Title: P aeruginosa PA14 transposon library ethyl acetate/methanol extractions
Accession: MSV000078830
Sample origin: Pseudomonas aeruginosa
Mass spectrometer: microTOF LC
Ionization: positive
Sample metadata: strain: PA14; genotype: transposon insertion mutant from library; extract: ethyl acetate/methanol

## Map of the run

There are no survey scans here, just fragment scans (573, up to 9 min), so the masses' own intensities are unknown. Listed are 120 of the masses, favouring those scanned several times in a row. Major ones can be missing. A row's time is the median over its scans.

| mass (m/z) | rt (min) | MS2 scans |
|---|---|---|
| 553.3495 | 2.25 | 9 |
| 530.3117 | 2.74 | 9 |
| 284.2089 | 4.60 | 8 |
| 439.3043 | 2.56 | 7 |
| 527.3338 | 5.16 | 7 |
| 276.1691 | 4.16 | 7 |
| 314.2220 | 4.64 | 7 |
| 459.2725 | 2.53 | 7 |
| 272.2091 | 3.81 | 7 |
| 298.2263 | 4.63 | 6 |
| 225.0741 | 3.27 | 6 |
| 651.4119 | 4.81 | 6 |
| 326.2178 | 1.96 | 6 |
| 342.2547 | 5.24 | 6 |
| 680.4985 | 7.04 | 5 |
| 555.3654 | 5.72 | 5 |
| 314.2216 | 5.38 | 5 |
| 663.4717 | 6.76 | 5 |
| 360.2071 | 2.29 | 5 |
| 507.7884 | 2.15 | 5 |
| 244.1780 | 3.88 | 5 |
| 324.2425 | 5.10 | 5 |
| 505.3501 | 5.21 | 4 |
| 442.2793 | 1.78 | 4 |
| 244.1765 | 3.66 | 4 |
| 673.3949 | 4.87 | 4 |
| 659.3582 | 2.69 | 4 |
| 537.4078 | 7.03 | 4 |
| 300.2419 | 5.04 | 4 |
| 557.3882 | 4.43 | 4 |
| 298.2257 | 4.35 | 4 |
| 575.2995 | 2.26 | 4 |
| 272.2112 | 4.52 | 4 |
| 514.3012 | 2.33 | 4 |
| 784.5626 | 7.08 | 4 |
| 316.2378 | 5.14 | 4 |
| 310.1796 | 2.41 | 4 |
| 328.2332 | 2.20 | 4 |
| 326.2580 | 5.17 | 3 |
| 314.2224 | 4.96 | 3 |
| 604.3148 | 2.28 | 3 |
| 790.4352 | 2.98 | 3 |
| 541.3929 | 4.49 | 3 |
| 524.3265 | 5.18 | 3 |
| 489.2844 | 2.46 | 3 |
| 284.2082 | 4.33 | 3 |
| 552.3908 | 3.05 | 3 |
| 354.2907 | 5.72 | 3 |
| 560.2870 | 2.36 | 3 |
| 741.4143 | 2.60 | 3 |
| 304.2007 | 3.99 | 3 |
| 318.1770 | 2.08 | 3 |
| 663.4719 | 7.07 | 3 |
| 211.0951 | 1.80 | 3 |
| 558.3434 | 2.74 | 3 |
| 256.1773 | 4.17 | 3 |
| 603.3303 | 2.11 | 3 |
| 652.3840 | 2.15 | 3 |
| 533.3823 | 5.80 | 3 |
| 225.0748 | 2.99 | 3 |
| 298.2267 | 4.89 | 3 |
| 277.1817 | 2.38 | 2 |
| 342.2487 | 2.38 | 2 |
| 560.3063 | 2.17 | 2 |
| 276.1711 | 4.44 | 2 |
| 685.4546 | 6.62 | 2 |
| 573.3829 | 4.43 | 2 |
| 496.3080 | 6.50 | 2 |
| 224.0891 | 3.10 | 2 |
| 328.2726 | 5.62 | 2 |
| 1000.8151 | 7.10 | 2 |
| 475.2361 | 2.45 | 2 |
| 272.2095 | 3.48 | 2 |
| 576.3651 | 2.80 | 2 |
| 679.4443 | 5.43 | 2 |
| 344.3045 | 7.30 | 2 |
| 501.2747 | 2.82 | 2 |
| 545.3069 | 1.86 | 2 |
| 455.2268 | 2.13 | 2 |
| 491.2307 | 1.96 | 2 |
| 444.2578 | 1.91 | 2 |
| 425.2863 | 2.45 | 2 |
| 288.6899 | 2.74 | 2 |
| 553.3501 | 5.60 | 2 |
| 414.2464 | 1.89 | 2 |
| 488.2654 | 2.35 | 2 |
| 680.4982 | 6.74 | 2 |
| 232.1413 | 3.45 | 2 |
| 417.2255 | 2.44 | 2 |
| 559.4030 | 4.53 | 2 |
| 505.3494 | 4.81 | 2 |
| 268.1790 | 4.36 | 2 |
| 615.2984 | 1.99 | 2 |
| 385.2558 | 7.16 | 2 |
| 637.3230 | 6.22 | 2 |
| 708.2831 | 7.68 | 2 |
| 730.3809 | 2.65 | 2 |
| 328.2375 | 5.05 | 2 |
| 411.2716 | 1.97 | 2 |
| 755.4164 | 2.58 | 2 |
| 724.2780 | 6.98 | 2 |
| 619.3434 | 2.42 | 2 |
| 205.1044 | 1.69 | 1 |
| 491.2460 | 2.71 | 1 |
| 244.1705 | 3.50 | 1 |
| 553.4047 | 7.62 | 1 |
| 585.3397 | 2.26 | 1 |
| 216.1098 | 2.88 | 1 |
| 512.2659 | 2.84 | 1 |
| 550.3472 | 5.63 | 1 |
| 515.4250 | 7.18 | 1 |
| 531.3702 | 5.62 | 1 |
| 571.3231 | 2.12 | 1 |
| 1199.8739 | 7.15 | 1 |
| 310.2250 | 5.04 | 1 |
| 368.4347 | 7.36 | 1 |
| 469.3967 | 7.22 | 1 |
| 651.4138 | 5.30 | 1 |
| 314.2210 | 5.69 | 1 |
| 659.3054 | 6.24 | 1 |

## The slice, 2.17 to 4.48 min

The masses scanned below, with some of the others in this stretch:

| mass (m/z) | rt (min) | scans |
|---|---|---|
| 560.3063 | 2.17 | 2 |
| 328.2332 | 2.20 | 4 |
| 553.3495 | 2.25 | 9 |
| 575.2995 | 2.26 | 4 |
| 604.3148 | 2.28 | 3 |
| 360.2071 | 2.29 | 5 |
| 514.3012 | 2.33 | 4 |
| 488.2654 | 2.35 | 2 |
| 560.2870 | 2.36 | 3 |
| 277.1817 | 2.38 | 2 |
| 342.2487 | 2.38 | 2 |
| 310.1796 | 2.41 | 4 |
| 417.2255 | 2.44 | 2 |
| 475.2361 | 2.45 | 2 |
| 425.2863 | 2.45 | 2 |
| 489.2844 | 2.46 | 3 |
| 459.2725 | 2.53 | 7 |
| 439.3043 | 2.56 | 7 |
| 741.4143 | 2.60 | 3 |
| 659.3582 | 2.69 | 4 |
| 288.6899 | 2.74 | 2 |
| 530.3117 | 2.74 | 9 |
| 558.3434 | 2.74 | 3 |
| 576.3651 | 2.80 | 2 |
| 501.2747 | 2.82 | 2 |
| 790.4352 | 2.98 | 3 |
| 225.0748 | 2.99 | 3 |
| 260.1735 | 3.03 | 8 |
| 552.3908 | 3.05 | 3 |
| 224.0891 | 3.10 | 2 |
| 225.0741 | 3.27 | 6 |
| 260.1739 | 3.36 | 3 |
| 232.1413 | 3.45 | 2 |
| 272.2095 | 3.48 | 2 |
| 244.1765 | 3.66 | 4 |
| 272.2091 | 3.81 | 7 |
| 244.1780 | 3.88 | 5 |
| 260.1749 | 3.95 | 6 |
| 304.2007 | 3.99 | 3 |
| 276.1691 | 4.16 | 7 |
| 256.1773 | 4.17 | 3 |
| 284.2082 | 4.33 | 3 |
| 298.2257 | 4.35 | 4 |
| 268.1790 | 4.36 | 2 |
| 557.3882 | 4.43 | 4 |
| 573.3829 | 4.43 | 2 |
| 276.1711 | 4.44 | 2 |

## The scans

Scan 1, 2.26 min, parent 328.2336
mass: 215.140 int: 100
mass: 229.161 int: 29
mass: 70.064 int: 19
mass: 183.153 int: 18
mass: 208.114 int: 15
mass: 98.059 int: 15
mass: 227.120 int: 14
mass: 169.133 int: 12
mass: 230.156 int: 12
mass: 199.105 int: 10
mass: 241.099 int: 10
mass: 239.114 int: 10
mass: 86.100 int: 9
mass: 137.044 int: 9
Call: Best ion formula, uncertain: C14H34NO7+. This spectrum alone may not be enough to confirm it. Some main peaks are unassigned, so the spectrum may be mixed.

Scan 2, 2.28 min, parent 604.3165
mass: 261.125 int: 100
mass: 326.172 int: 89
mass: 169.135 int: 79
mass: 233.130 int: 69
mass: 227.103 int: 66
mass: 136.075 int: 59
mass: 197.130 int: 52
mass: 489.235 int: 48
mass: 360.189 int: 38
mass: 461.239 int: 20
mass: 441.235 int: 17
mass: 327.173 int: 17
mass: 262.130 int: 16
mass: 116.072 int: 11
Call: Tentatively CC(C)C(N)C(=O)N1CCCC1C(=O)NC(Cc1ccc(O)cc1)C(=O)N1CCCC1C(=O)NC(CCC(N)=O)C(=O)O or a related isomer (C29H42N6O8, [M+H]+). Class: Polypeptides. The selected precursor is its M+1 isotope peak.

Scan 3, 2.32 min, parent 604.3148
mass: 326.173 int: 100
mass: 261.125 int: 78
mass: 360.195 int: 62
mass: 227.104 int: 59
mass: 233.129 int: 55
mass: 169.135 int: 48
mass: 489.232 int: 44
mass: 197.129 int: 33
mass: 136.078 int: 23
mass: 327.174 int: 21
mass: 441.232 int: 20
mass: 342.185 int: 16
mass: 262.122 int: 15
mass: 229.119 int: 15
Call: Tentatively CC(C)C(N)C(=O)N1CCCC1C(=O)NC(Cc1ccc(O)cc1)C(=O)N1CCCC1C(=O)NC(CCC(N)=O)C(=O)O or a related isomer (C29H42N6O8, [M+H]+). The selected precursor is its M+1 isotope peak.

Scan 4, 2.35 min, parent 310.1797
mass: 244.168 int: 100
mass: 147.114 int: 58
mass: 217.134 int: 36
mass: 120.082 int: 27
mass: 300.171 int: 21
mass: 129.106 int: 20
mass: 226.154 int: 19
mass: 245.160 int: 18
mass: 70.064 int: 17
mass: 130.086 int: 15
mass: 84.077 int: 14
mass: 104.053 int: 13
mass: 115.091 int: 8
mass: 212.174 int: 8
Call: Best ion formula, uncertain: C15H24N3O4+. This spectrum alone may not be enough to confirm it.

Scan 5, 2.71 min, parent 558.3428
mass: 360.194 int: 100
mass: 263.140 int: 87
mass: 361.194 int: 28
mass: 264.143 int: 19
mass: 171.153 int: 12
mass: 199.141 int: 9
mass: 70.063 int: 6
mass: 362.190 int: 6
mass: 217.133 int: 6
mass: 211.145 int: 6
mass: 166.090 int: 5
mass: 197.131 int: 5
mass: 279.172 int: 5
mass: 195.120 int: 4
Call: Best ion formula, uncertain: C28H44N7O5+. Another ion of the same compound would help confirm this.
Peak formulas, by exact mass:
  362.190 C16H24N7O3+
  360.194 C19H26N3O4+
  217.133 C13H17N2O+
  211.145 C11H19N2O2+
  197.131 C15H17+

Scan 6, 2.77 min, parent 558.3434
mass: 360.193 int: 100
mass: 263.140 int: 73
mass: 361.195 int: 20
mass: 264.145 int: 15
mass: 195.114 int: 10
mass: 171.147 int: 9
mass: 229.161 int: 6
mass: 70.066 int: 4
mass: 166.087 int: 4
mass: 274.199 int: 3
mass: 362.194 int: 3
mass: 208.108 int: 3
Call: Best ion formula, uncertain: C28H44N7O5+. Another ion of the same compound would help confirm this.
Peak formulas, by exact mass:
  360.193 C19H26N3O4+
  263.140 C14H19N2O3+
  195.114 C10H15N2O2+

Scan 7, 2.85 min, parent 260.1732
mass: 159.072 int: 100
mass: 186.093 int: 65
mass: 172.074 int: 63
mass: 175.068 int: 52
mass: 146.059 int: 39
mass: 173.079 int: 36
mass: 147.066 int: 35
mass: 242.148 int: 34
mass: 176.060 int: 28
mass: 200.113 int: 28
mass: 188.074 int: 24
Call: Likely calcium adduct ion: CaC15H26N+. A better scan would help confirm this.

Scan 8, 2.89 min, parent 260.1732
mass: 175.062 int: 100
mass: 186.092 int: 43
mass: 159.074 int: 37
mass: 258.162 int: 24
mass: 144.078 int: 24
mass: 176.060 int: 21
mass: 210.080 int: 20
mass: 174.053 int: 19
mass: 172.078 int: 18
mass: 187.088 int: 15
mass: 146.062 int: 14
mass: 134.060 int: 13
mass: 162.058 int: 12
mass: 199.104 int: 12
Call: Likely calcium adduct ion: CaC15H26N+. A better scan would help confirm this.

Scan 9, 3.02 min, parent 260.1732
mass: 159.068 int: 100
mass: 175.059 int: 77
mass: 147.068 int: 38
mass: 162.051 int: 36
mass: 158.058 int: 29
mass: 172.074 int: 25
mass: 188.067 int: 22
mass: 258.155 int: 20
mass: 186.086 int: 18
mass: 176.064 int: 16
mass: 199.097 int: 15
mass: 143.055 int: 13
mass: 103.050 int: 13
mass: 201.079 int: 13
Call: Likely calcium adduct ion: CaC15H26N+. A better scan would help confirm this.

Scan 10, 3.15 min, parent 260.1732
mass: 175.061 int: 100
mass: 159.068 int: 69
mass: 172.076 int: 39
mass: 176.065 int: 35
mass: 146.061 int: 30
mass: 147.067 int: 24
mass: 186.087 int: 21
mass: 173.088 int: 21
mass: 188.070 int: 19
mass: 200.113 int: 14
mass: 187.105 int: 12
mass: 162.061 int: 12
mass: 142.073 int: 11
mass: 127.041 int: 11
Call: Likely calcium adduct ion: CaC15H26N+. A better scan would help confirm this.

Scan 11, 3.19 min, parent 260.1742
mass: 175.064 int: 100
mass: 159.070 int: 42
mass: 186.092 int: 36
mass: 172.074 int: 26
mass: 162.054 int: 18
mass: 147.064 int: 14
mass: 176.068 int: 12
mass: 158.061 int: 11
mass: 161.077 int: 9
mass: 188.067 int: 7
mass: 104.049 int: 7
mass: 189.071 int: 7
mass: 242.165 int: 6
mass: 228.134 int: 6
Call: Likely calcium adduct ion: CaC15H26N+.

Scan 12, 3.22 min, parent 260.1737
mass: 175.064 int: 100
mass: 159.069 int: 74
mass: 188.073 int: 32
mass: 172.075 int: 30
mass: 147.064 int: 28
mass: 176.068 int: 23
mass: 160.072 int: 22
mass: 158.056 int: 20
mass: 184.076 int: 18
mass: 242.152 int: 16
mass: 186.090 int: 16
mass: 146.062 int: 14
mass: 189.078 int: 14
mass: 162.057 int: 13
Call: Likely calcium adduct ion: CaC15H26N+. A better scan would help confirm this.

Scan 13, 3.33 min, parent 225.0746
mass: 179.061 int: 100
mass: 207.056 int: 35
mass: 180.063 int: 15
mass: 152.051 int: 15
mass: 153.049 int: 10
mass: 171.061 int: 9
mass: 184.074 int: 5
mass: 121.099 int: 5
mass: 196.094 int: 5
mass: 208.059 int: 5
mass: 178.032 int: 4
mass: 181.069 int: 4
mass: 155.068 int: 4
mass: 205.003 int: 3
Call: Best ion formula, uncertain: C11H13O5+. A better scan would help confirm this. Some main peaks are unassigned, so the spectrum may be mixed.

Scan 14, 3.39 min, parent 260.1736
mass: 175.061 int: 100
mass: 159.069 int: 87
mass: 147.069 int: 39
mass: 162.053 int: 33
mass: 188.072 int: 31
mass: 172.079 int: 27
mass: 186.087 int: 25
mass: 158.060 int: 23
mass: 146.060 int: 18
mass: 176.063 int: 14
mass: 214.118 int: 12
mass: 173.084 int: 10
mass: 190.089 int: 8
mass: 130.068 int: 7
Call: Likely calcium adduct ion: CaC15H26N+.

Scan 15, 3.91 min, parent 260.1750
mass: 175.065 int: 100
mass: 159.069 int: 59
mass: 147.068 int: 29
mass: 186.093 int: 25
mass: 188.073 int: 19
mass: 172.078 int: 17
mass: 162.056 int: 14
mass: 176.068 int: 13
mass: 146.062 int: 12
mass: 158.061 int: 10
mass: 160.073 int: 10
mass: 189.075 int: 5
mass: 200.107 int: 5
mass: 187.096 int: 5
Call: Likely calcium adduct ion: CaC15H26N+.

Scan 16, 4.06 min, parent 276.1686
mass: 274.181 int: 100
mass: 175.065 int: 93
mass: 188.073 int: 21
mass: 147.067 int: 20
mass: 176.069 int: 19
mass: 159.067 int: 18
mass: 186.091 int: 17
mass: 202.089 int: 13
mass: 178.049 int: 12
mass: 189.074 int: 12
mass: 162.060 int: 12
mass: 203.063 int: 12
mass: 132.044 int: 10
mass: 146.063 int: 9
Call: Best ion formula, uncertain: C15H22N3O2+. This spectrum alone may not be enough to confirm it. Some main peaks are unassigned, so the spectrum may be mixed.

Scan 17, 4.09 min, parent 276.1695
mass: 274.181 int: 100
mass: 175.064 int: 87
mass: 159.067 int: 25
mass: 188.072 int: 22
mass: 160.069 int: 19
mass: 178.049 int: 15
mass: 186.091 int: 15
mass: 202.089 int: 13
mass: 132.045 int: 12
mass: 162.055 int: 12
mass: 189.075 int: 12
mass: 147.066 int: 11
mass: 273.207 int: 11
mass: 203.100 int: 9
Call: Best ion formula, uncertain: C15H22N3O2+. This spectrum alone may not be enough to confirm it.

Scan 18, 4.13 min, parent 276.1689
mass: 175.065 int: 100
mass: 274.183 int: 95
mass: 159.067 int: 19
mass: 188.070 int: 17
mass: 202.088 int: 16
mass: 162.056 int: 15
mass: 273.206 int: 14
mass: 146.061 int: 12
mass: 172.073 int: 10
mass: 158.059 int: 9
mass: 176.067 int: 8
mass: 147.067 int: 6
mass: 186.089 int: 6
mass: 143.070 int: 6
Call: Best ion formula, uncertain: C15H22N3O2+. This spectrum alone may not be enough to confirm it.
Possible structures for C15H21N3O2 [M+H]+ (probability):
  3-(4-aminobutyl)-6-benzylpiperazine-2,5-dione, NCCCCC1NC(=O)C(Cc2ccccc2)NC1=O (0.14)
  other (0.86)
Peak formulas, by exact mass:
  202.088 C12H12NO2+ loss of C3H10N2
  188.070 C11H10NO2+ loss of C4H12N2
  162.056 C9H8NO2+
  158.059 C10H8NO+
  146.061 C9H8NO+

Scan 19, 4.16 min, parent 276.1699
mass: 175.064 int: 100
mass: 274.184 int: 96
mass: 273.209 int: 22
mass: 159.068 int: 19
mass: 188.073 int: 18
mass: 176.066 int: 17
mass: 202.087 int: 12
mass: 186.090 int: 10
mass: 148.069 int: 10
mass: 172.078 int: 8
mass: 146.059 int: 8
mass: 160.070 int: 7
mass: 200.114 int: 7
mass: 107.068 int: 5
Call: Best ion formula, uncertain: C15H22N3O2+. This spectrum alone may not be enough to confirm it.

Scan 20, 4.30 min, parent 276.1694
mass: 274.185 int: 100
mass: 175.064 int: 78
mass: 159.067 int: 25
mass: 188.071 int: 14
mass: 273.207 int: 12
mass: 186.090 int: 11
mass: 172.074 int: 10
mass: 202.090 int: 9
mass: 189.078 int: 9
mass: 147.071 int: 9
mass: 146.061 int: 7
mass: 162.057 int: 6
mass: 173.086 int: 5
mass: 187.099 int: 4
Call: Best ion formula, uncertain: C15H22N3O2+. This spectrum alone may not be enough to confirm it.
Possible structures for C15H21N3O2 [M+H]+ (probability):
  3-(4-aminobutyl)-6-benzylpiperazine-2,5-dione, NCCCCC1NC(=O)C(Cc2ccccc2)NC1=O (0.14)
  other (0.86)
Peak formulas, by exact mass:
  188.071 C11H10NO2+ loss of C4H12N2
  186.090 C12H12NO+ loss of C3H10N2O
  172.074 C11H10NO+
  162.057 C9H8NO2+
  146.061 C9H8NO+

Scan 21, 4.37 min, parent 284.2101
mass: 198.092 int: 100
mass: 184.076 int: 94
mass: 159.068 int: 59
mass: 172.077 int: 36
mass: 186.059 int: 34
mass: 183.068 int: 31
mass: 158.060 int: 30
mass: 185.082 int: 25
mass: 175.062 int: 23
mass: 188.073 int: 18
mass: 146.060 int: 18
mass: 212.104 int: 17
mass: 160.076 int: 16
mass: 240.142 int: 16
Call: Likely calcium adduct ion: CaC14H32N2O+.

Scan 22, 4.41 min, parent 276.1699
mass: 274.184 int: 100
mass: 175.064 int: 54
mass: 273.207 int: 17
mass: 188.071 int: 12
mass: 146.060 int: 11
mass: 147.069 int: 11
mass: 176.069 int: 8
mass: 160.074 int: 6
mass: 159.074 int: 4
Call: Best ion formula, uncertain: C15H22N3O2+. This spectrum alone may not be enough to confirm it. Some main peaks are unassigned, so the spectrum may be mixed.

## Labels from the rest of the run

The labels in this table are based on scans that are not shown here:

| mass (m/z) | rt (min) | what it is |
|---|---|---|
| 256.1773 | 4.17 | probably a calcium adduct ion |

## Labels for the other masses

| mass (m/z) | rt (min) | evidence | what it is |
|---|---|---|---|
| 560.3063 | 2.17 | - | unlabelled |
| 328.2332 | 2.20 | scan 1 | tentatively C14H34NO7+ (the spectrum may be mixed) |
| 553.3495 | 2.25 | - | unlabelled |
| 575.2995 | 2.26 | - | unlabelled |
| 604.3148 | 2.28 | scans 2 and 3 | perhaps an isotope peak of C29H43N6O8+ |
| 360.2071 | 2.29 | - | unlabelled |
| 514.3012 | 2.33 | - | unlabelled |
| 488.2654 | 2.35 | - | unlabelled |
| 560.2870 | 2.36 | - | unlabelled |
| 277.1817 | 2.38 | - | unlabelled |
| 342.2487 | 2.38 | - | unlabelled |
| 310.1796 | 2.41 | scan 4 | tentatively C15H24N3O4+ |
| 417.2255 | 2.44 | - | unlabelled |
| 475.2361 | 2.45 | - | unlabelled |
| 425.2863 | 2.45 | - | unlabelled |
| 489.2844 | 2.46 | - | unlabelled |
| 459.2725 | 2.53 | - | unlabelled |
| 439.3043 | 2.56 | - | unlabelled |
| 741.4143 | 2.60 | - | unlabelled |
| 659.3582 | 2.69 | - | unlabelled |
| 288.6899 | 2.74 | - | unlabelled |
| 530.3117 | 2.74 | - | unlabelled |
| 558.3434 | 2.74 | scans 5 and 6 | tentatively C28H44N7O5+ |
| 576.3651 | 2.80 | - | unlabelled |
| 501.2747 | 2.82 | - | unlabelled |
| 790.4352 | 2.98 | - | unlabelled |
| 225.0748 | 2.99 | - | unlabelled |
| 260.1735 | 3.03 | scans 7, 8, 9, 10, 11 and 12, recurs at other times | probably a calcium adduct ion (perhaps background, or a peak's tail) |
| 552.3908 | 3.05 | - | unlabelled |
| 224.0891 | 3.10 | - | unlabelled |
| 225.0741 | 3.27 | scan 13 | tentatively C11H13O5+ (the spectrum may be mixed) |
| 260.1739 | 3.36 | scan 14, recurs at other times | probably a calcium adduct ion (perhaps background, or a peak's tail) |
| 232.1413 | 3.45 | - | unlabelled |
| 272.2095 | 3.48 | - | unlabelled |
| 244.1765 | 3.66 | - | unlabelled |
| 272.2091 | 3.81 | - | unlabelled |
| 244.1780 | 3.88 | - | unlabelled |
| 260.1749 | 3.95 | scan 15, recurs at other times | probably a calcium adduct ion (perhaps background, or a peak's tail) |
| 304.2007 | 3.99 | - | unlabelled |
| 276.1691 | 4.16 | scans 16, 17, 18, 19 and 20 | tentatively C15H22N3O2+ (the spectrum may be mixed) |
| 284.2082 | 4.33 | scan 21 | probably a calcium adduct ion |
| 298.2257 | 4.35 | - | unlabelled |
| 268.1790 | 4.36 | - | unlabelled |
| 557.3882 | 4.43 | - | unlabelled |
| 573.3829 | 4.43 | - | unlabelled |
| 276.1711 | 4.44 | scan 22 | tentatively C15H22N3O2+ (the spectrum may be mixed) |